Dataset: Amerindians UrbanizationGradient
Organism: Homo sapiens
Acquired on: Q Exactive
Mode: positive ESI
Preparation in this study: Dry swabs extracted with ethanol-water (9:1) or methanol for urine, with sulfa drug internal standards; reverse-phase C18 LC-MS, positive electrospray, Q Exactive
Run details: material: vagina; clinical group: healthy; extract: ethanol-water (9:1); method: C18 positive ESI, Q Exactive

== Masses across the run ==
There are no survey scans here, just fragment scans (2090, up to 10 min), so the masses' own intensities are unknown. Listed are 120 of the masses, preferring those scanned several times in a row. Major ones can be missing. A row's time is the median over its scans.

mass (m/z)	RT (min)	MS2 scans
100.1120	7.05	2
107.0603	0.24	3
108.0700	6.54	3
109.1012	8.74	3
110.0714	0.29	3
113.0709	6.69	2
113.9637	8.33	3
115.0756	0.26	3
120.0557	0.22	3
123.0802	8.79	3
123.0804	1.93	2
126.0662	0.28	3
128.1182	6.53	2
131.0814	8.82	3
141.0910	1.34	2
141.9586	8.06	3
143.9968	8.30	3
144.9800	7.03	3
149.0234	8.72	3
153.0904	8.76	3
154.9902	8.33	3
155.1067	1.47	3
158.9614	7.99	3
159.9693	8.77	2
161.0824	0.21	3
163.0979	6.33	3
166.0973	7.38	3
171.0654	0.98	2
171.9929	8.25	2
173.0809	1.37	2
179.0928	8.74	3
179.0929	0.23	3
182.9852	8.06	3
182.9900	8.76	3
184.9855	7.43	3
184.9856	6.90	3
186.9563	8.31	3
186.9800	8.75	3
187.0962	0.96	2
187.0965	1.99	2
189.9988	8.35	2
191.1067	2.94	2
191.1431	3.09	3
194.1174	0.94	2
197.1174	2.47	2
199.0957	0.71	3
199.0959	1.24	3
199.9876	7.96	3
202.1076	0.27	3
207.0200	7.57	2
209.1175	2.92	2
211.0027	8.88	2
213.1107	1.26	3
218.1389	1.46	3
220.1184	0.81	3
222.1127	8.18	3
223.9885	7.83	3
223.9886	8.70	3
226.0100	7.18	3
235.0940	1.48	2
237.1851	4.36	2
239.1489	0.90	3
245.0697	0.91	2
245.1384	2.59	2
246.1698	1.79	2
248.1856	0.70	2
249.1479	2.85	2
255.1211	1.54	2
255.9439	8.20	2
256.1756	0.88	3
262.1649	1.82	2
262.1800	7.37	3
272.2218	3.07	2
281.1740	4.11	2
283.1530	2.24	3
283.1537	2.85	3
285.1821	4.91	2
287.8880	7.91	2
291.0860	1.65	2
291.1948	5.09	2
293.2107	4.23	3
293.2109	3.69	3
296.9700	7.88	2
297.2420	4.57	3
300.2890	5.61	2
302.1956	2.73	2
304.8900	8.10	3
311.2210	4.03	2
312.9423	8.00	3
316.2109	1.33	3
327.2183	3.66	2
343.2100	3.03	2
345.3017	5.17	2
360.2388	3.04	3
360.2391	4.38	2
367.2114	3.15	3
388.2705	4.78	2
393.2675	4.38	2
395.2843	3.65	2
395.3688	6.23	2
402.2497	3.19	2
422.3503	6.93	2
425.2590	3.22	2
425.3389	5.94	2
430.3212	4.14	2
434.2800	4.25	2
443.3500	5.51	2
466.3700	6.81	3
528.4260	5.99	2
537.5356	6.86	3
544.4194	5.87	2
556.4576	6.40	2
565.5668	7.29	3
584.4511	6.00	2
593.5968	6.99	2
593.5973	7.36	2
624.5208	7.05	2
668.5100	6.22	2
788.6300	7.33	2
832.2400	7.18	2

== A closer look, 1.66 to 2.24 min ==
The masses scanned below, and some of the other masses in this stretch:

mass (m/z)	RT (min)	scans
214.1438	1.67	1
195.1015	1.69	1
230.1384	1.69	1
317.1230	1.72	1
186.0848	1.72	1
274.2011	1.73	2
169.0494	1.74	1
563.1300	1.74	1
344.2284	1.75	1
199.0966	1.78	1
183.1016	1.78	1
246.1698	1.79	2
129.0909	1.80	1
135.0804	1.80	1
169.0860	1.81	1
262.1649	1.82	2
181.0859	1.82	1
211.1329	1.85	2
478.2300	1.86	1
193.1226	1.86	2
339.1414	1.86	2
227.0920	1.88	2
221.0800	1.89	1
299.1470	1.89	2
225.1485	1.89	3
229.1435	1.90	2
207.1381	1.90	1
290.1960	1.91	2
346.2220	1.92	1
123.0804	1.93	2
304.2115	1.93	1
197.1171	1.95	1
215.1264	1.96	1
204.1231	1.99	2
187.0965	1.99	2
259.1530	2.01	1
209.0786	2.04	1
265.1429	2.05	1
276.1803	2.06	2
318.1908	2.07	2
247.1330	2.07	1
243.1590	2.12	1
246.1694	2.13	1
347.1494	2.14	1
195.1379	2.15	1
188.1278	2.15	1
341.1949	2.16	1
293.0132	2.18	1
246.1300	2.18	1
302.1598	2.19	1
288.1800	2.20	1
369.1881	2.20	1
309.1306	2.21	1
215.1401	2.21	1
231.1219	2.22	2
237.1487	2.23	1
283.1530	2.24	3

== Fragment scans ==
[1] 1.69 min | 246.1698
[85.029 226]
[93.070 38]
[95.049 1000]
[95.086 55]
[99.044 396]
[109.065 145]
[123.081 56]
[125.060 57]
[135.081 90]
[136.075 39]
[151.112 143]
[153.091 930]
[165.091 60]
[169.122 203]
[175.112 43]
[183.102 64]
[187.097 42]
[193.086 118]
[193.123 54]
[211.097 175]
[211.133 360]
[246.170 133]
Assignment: Likely formula C12H20O4 ([M+NH4]+, ion C12H24NO4+).
Ranked candidates for C12H20O4 [M+NH4]+:
CC(=O)CCC(=O)CCCCCCC(=O)O (in silico) (11%)
none of these (89%)
Peak assignments:
85.029 C4H5O2+
95.049 C6H7O+
95.086 C7H11+
99.044 C5H7O2+
109.065 C7H9O+
125.060 C7H9O2+
151.112 C10H15O+
153.091 C9H13O2+
165.091 C10H13O2+
169.122 C10H17O2+
175.112 C12H15O+
183.102 C10H15O3+
187.097 C9H15O4+
193.123 C12H17O2+
211.133 C12H19O3+
246.170 precursor

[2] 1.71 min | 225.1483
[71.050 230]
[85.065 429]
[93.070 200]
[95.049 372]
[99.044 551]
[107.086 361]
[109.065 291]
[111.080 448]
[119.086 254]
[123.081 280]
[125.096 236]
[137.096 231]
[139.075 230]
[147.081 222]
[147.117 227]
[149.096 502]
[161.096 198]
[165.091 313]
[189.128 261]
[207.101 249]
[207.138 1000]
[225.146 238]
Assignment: Composition C13H21O3+; not identified further.
Peak assignments:
71.050 C4H7O+
85.065 C5H9O+
93.070 C7H9+
95.049 C6H7O+
99.044 C5H7O2+
107.086 C8H11+
109.065 C7H9O+
111.080 C7H11O+
119.086 C9H11+
137.096 C9H13O+
139.075 C8H11O2+
147.081 C10H11O+
147.117 C11H15+
149.096 C10H13O+
161.096 C11H13O+
165.091 C10H13O2+
189.128 C13H17O+
207.138 C13H19O2+

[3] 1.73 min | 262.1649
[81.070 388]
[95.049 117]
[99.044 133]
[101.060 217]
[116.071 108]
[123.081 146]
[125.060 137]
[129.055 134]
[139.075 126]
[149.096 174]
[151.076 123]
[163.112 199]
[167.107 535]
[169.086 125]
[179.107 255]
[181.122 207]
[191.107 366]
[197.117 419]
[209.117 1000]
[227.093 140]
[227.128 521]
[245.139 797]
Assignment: Composition C12H24NO5+; not identified further.
Peak assignments:
81.070 C6H9+
95.049 C6H7O+
99.044 C5H7O2+
101.060 C5H9O2+
125.060 C7H9O2+
129.055 C6H9O3+
139.075 C8H11O2+
149.096 C10H13O+
151.076 C9H11O2+
163.112 C11H15O+
167.107 C10H15O2+
169.086 C9H13O3+
179.107 C11H15O2+
181.122 C11H17O2+
191.107 C12H15O2+
197.117 C11H17O3+
209.117 C12H17O3+
227.128 C12H19O4+
245.139 C12H21O5+

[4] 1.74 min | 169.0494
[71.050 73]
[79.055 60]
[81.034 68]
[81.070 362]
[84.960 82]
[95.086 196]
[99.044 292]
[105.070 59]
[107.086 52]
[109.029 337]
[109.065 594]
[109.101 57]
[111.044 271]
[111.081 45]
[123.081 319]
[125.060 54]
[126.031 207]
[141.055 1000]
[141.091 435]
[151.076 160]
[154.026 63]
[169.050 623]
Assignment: Likely formula C8H8O4 ([M+H]+, ion C8H9O4+).
Peak assignments:
71.050 C4H7O+
79.055 C6H7+
81.034 C5H5O+
81.070 C6H9+
99.044 C5H7O2+
109.029 C6H5O2+
111.044 C6H7O2+
125.060 C7H9O2+
126.031 C6H6O3+•
141.055 C7H9O3+
169.050 precursor

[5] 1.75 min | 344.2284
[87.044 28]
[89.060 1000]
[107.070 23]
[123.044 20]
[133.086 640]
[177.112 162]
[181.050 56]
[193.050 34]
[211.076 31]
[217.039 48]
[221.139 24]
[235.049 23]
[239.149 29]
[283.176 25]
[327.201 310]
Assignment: C14H30O8, seen as [M+NH4]+; assigned to heptaethylene glycol, OCCOCCOCCOCCOCCOCCOCCO. Class: Organooxygen compounds.
Ranked candidates for C14H30O8 [M+NH4]+:
heptaethylene glycol, OCCOCCOCCOCCOCCOCCOCCO (96%)
none of these (4%)
Peak assignments:
89.060 C4H9O2+
177.112 C8H17O4+
327.201 C14H31O8+

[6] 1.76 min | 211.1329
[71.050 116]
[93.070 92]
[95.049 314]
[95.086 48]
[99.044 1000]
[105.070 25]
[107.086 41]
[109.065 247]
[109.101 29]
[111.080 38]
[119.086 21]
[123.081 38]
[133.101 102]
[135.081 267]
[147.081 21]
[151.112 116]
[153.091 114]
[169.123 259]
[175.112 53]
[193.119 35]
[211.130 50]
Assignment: Composition C12H19O3+; not identified further.
Peak assignments:
71.050 C4H7O+
93.070 C7H9+
95.049 C6H7O+
95.086 C7H11+
99.044 C5H7O2+
107.086 C8H11+
109.065 C7H9O+
151.112 C10H15O+
153.091 C9H13O2+
169.123 C10H17O2+
175.112 C12H15O+

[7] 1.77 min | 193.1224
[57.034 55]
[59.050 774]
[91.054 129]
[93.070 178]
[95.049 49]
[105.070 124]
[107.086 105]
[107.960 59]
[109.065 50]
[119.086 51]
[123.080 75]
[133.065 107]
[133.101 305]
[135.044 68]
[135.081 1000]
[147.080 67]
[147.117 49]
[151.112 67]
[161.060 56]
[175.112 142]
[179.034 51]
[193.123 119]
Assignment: Comes out with scan 1, and together they fit one molecule, C12H20O4, as [M+NH4]+ there and [M+H-2H2O]+ here. That would make the ion C12H17O2+.
Peak assignments:
57.034 C3H5O+
59.050 C3H7O+
91.054 C7H7+
93.070 C7H9+
95.049 C6H7O+
105.070 C8H9+
107.086 C8H11+
109.065 C7H9O+
119.086 C9H11+
133.065 C9H9O+
135.044 C8H7O2+
147.080 C10H11O+
147.117 C11H15+
151.112 C10H15O+
175.112 C12H15O+
193.123 precursor

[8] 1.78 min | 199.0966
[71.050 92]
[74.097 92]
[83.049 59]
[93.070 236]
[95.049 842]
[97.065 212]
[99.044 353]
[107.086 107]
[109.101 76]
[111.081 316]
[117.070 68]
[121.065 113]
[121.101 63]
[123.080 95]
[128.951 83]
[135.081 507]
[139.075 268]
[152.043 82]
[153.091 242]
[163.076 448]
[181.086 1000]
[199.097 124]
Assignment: Likely formula C10H14O4 ([M+H]+, ion C10H15O4+).
Peak assignments:
71.050 C4H7O+
83.049 C5H7O+
93.070 C7H9+
95.049 C6H7O+
97.065 C6H9O+
99.044 C5H7O2+
107.086 C8H11+
109.101 C8H13+
111.081 C7H11O+
117.070 C9H9+
121.065 C8H9O+
139.075 C8H11O2+
153.091 C9H13O2+
163.076 C10H11O2+
181.086 C10H13O3+
199.097 precursor

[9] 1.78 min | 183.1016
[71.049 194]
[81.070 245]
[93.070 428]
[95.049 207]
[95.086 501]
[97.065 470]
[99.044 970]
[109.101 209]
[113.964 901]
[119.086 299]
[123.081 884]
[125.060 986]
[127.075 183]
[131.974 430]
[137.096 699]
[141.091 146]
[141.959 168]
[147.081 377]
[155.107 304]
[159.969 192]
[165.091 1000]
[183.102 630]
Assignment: Composition C10H15O3+; not identified further.
Peak assignments:
71.049 C4H7O+
81.070 C6H9+
93.070 C7H9+
95.049 C6H7O+
95.086 C7H11+
97.065 C6H9O+
99.044 C5H7O2+
109.101 C8H13+
119.086 C9H11+
125.060 C7H9O2+
127.075 C7H11O2+
137.096 C9H13O+
141.091 C8H13O2+
147.081 C10H11O+
155.107 C9H15O2+
165.091 C10H13O2+
183.102 precursor

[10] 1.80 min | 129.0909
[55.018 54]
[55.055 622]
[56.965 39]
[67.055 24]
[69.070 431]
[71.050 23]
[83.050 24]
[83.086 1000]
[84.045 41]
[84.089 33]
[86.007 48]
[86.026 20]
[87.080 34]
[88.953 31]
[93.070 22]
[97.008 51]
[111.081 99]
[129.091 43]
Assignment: Likely formula C7H12O2 ([M+H]+, ion C7H13O2+). Class: Lactones.
Ranked candidates for C7H12O2 [M+H]+:
CCC1CCCC(=O)O1 (4%)
4-butan-2-yloxetan-2-one, CCC(C)C1CC(=O)O1 (4%)
CC1CCC(=O)OC1C (4%)
none of these (88%)
Peak assignments:
55.018 C3H3O+
55.055 C4H7+
69.070 C5H9+
83.086 C6H11+
111.081 C7H11O+
129.091 precursor

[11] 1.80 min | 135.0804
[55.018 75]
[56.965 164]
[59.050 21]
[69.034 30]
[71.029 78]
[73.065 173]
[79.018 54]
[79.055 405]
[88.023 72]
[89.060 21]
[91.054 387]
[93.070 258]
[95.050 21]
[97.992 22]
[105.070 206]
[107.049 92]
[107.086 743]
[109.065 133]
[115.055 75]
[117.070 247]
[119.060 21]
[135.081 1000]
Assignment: Composition C9H11O+; not identified further.
Peak assignments:
55.018 C3H3O+
69.034 C4H5O+
79.018 C5H3O+
79.055 C6H7+
91.054 C7H7+
93.070 C7H9+
105.070 C8H9+
107.049 C7H7O+
107.086 C8H11+
109.065 C7H9O+
117.070 C9H9+

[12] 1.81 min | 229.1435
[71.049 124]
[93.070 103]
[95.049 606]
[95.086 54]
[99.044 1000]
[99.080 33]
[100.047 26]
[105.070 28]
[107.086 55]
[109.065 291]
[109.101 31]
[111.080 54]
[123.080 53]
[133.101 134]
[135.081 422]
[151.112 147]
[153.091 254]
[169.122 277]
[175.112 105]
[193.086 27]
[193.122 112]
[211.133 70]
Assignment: Likely formula C12H20O4 ([M+H]+, ion C12H21O4+).
Peak assignments:
71.049 C4H7O+
93.070 C7H9+
95.049 C6H7O+
95.086 C7H11+
99.044 C5H7O2+
107.086 C8H11+
109.065 C7H9O+
111.080 C7H11O+
151.112 C10H15O+
153.091 C9H13O2+
169.122 C10H17O2+
175.112 C12H15O+
193.122 C12H17O2+
211.133 C12H19O3+

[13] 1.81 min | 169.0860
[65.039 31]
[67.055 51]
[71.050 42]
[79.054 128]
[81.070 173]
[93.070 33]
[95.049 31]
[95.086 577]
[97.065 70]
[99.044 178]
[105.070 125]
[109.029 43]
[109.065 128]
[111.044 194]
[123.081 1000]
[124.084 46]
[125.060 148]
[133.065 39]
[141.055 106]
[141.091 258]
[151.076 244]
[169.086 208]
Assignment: Composition C9H13O3+; not identified further.
Peak assignments:
67.055 C5H7+
71.050 C4H7O+
79.054 C6H7+
81.070 C6H9+
95.086 C7H11+
97.065 C6H9O+
99.044 C5H7O2+
105.070 C8H9+
109.029 C6H5O2+
109.065 C7H9O+
111.044 C6H7O2+
125.060 C7H9O2+
141.055 C7H9O3+
141.091 C8H13O2+
151.076 C9H11O2+
169.086 precursor

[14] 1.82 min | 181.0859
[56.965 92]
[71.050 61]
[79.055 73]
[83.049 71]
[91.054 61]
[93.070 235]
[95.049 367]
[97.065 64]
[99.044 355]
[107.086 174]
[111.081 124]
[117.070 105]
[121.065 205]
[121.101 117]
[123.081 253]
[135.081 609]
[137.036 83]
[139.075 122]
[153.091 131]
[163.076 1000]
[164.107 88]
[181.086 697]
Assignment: Elutes with scan 8, and the two masses fit one molecule, C10H14O4, as [M+H]+ there and [M+H-H2O]+ here. The ion is then C10H13O3+.
Peak assignments:
71.050 C4H7O+
79.055 C6H7+
83.049 C5H7O+
91.054 C7H7+
93.070 C7H9+
95.049 C6H7O+
97.065 C6H9O+
99.044 C5H7O2+
107.086 C8H11+
111.081 C7H11O+
117.070 C9H9+
121.065 C8H9O+
139.075 C8H11O2+
153.091 C9H13O2+
163.076 C10H11O2+
181.086 precursor

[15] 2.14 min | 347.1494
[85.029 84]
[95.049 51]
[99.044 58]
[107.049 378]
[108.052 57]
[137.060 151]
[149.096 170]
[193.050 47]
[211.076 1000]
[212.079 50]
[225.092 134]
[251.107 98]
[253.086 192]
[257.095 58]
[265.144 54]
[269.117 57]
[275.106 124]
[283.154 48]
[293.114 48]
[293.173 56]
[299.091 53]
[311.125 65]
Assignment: Tentatively Oc1ccc2cc1-c1cc(ccc1O)CC(O)C(O)CC(O)C(O)C2 or a related isomer (C19H22O6, [M+H]+).
Ranked candidates for C19H22O6 [M+H]+:
Oc1ccc2cc1-c1cc(ccc1O)CC(O)C(O)CC(O)C(O)C2 (35%)
Oc1ccc2cc1-c1cc(ccc1O)CC(O)C(O)C(O)CC(O)C2 (10%)
none of these (55%)
Peak assignments:
85.029 C4H5O2+
95.049 C6H7O+
99.044 C5H7O2+
107.049 C7H7O+
137.060 C8H9O2+
149.096 C10H13O+
193.050 C10H9O4+
211.076 C14H11O2+
225.092 C15H13O2+
251.107 C17H15O2+
253.086 C16H13O3+
257.095 C19H13O+
265.144 C15H21O4+
269.117 C17H17O3+
275.106 C19H15O2+
299.091 C17H15O5+

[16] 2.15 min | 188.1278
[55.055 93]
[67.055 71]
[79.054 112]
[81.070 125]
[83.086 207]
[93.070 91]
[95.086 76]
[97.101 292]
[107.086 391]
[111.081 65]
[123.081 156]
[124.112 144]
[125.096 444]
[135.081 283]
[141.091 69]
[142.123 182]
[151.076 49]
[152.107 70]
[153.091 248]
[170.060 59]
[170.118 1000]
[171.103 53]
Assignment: [M+H]+ of C9H17NO3; best candidate, uncertain: 9-amino-9-oxononanoic acid, NC(=O)CCCCCCCC(=O)O. Class: Fatty Acyls.
Ranked candidates for C9H17NO3 [M+H]+:
9-amino-9-oxononanoic acid, NC(=O)CCCCCCCC(=O)O (51%)
8-amino-7-oxononanoic acid, CC(N)C(=O)CCCCCC(=O)O (7%)
8-amino-2-methyl-8-oxooctanoic acid, CC(CCCCCC(N)=O)C(=O)O (5%)
none of these (37%)
Peak assignments:
55.055 C4H7+
67.055 C5H7+
79.054 C6H7+
81.070 C6H9+
83.086 C6H11+
93.070 C7H9+
95.086 C7H11+
97.101 C7H13+
107.086 C8H11+
111.081 C7H11O+
124.112 C8H14N+
141.091 C8H13O2+
142.123 C8H16NO+
152.107 C9H14NO+
153.091 C9H13O2+
170.118 C9H16NO2+
171.103 C9H15O3+

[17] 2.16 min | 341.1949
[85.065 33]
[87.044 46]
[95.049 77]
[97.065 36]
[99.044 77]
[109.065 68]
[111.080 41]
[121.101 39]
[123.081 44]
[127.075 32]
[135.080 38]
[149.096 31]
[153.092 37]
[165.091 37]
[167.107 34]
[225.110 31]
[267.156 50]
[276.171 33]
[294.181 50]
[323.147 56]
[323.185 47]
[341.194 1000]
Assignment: Likely formula C16H30O6 ([M+Na]+, ion C16H30NaO6+).
Peak assignments:
85.065 C5H9O+
87.044 C4H7O2+
95.049 C6H7O+
97.065 C6H9O+
99.044 C5H7O2+
109.065 C7H9O+
111.080 C7H11O+
127.075 C7H11O2+
149.096 C10H13O+
153.092 C9H13O2+
165.091 C10H13O2+
167.107 C10H15O2+
225.110 C10H18NaO4+
267.156 C13H24NaO4+
323.185 C16H28NaO5+
341.194 precursor

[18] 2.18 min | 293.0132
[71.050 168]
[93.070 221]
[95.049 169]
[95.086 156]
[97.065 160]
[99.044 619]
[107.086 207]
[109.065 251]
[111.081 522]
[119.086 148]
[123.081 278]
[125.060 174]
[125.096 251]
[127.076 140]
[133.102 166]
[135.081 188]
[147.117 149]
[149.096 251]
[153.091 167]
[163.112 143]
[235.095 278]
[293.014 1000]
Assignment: Composition C9H10N4NaO2S2+; not identified further. Another ion of the same compound would help confirm this.

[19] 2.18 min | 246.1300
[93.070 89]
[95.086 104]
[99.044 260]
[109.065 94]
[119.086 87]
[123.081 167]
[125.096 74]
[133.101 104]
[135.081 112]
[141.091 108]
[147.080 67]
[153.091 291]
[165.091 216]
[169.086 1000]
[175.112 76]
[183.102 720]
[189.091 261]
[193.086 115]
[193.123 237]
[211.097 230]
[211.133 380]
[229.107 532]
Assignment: By mass alone: 119.086 C9H11+, 95.086 C7H11+, 93.070 C7H9+.

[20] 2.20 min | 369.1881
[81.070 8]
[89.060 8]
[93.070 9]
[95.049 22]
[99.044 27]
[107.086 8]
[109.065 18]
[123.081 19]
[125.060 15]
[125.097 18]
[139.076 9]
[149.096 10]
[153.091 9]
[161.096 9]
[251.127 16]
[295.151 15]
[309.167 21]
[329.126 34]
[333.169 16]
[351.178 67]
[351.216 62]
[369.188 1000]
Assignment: Neutral losses: H2O to 351.178, C2H4O2 to 309.167. By mass alone: 125.060 C7H9O2+, 109.065 C7H9O+, 107.086 C8H11+, 95.049 C6H7O+, 93.070 C7H9+, 89.060 C4H9O2+, 81.070 C6H9+.

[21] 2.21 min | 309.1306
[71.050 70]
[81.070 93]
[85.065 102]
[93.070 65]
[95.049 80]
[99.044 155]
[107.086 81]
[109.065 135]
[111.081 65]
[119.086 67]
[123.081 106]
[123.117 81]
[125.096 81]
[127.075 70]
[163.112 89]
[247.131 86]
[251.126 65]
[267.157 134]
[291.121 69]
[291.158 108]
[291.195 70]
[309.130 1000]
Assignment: Likely formula C14H22O6 ([M+Na]+, ion C14H22NaO6+).
Peak assignments:
71.050 C4H7O+
81.070 C6H9+
85.065 C5H9O+
93.070 C7H9+
95.049 C6H7O+
99.044 C5H7O2+
107.086 C8H11+
109.065 C7H9O+
111.081 C7H11O+
119.086 C9H11+
123.117 C9H15+
127.075 C7H11O2+
163.112 C11H15O+
247.131 C13H20NaO3+
251.126 C12H20NaO4+
291.121 C14H20NaO5+
309.130 precursor

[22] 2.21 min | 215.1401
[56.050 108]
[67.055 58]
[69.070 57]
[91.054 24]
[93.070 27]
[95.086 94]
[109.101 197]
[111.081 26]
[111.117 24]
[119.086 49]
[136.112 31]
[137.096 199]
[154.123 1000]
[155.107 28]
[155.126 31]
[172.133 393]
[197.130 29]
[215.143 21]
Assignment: Likely Dethiobiotin, CC1NC(=O)NC1CCCCCC(=O)O (C10H18N2O3, [M+H]+).
Ranked candidates for C10H18N2O3 [M+H]+:
Dethiobiotin, CC1NC(=O)NC1CCCCCC(=O)O (78%)
none of these (22%)
Peak assignments:
56.050 C3H6N+
67.055 C5H7+
69.070 C5H9+
95.086 C7H11+
109.101 C8H13+
119.086 C9H11+
137.096 C9H13O+
154.123 C9H16NO+
172.133 C9H18NO2+

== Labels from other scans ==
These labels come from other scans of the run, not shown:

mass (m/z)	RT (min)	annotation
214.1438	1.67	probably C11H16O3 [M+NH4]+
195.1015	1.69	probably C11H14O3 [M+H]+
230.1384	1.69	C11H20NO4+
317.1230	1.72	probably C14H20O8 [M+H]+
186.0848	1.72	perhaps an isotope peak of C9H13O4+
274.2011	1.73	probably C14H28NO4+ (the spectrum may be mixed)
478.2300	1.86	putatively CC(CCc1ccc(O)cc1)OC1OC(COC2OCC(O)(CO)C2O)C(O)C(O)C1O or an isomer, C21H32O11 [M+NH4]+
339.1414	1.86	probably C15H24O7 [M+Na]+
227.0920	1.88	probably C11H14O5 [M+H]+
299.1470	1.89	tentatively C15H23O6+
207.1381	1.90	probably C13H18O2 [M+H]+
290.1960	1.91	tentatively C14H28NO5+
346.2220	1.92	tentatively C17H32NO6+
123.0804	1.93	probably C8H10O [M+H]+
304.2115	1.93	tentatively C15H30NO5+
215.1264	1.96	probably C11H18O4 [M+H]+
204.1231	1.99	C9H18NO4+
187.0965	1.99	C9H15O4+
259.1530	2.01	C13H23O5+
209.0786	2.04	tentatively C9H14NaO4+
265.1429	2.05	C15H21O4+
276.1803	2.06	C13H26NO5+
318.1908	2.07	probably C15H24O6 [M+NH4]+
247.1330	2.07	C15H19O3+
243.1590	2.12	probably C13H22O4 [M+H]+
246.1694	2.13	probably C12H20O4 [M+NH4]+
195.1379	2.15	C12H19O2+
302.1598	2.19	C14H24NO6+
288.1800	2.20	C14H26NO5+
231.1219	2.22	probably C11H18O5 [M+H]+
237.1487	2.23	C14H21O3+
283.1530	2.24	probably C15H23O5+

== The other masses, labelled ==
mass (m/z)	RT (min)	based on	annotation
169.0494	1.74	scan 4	probably C8H8O4 [M+H]+
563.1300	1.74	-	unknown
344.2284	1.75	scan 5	heptaethylene glycol, C14H30O8 [M+NH4]+, usually a lab contaminant
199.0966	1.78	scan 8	probably C10H14O4 [M+H]+
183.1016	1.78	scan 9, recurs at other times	C10H15O3+ (perhaps background, or a peak's tail)
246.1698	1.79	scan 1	probably C12H20O4 [M+NH4]+
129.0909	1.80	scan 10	probably C7H12O2 [M+H]+
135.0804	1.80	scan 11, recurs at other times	C9H11O+ (perhaps background, or a peak's tail)
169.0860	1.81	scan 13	C9H13O3+
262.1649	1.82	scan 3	C12H24NO5+
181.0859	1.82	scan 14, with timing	probably [M+H-H2O]+ of the molecule that gives 199.0966 (C10H14O4)
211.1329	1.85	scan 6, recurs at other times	C12H19O3+ (perhaps background, or a peak's tail)
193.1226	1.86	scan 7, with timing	probably [M+H-2H2O]+ of the molecule that gives 229.1435 (C12H20O4)
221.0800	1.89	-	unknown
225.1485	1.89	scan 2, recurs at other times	C13H21O3+ (perhaps background, or a peak's tail)
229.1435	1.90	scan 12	probably C12H20O4 [M+H]+
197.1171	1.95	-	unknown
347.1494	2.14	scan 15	tentatively Oc1ccc2cc1-c1cc(ccc1O)CC(O)C(O)CC(O)C(O)C2 or an isomer, C19H22O6 [M+H]+
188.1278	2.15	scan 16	tentatively 9-amino-9-oxononanoic acid, C9H17NO3 [M+H]+
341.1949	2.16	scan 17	probably C16H30O6 [M+Na]+
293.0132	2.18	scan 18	probably C9H10N4NaO2S2+
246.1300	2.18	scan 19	unknown
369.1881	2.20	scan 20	unknown
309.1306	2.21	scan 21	probably C14H22O6 [M+Na]+
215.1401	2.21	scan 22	likely Dethiobiotin, C10H18N2O3 [M+H]+

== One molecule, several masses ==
- At 1.78 min, 2 masses probably come from one molecule, C10H14O4: 199.0966 [M+H]+ and 181.0859 [M+H-H2O]+.
- At 1.90 min, 2 masses probably come from one molecule, C12H20O4: 229.1435 [M+H]+ and 193.1226 [M+H-2H2O]+.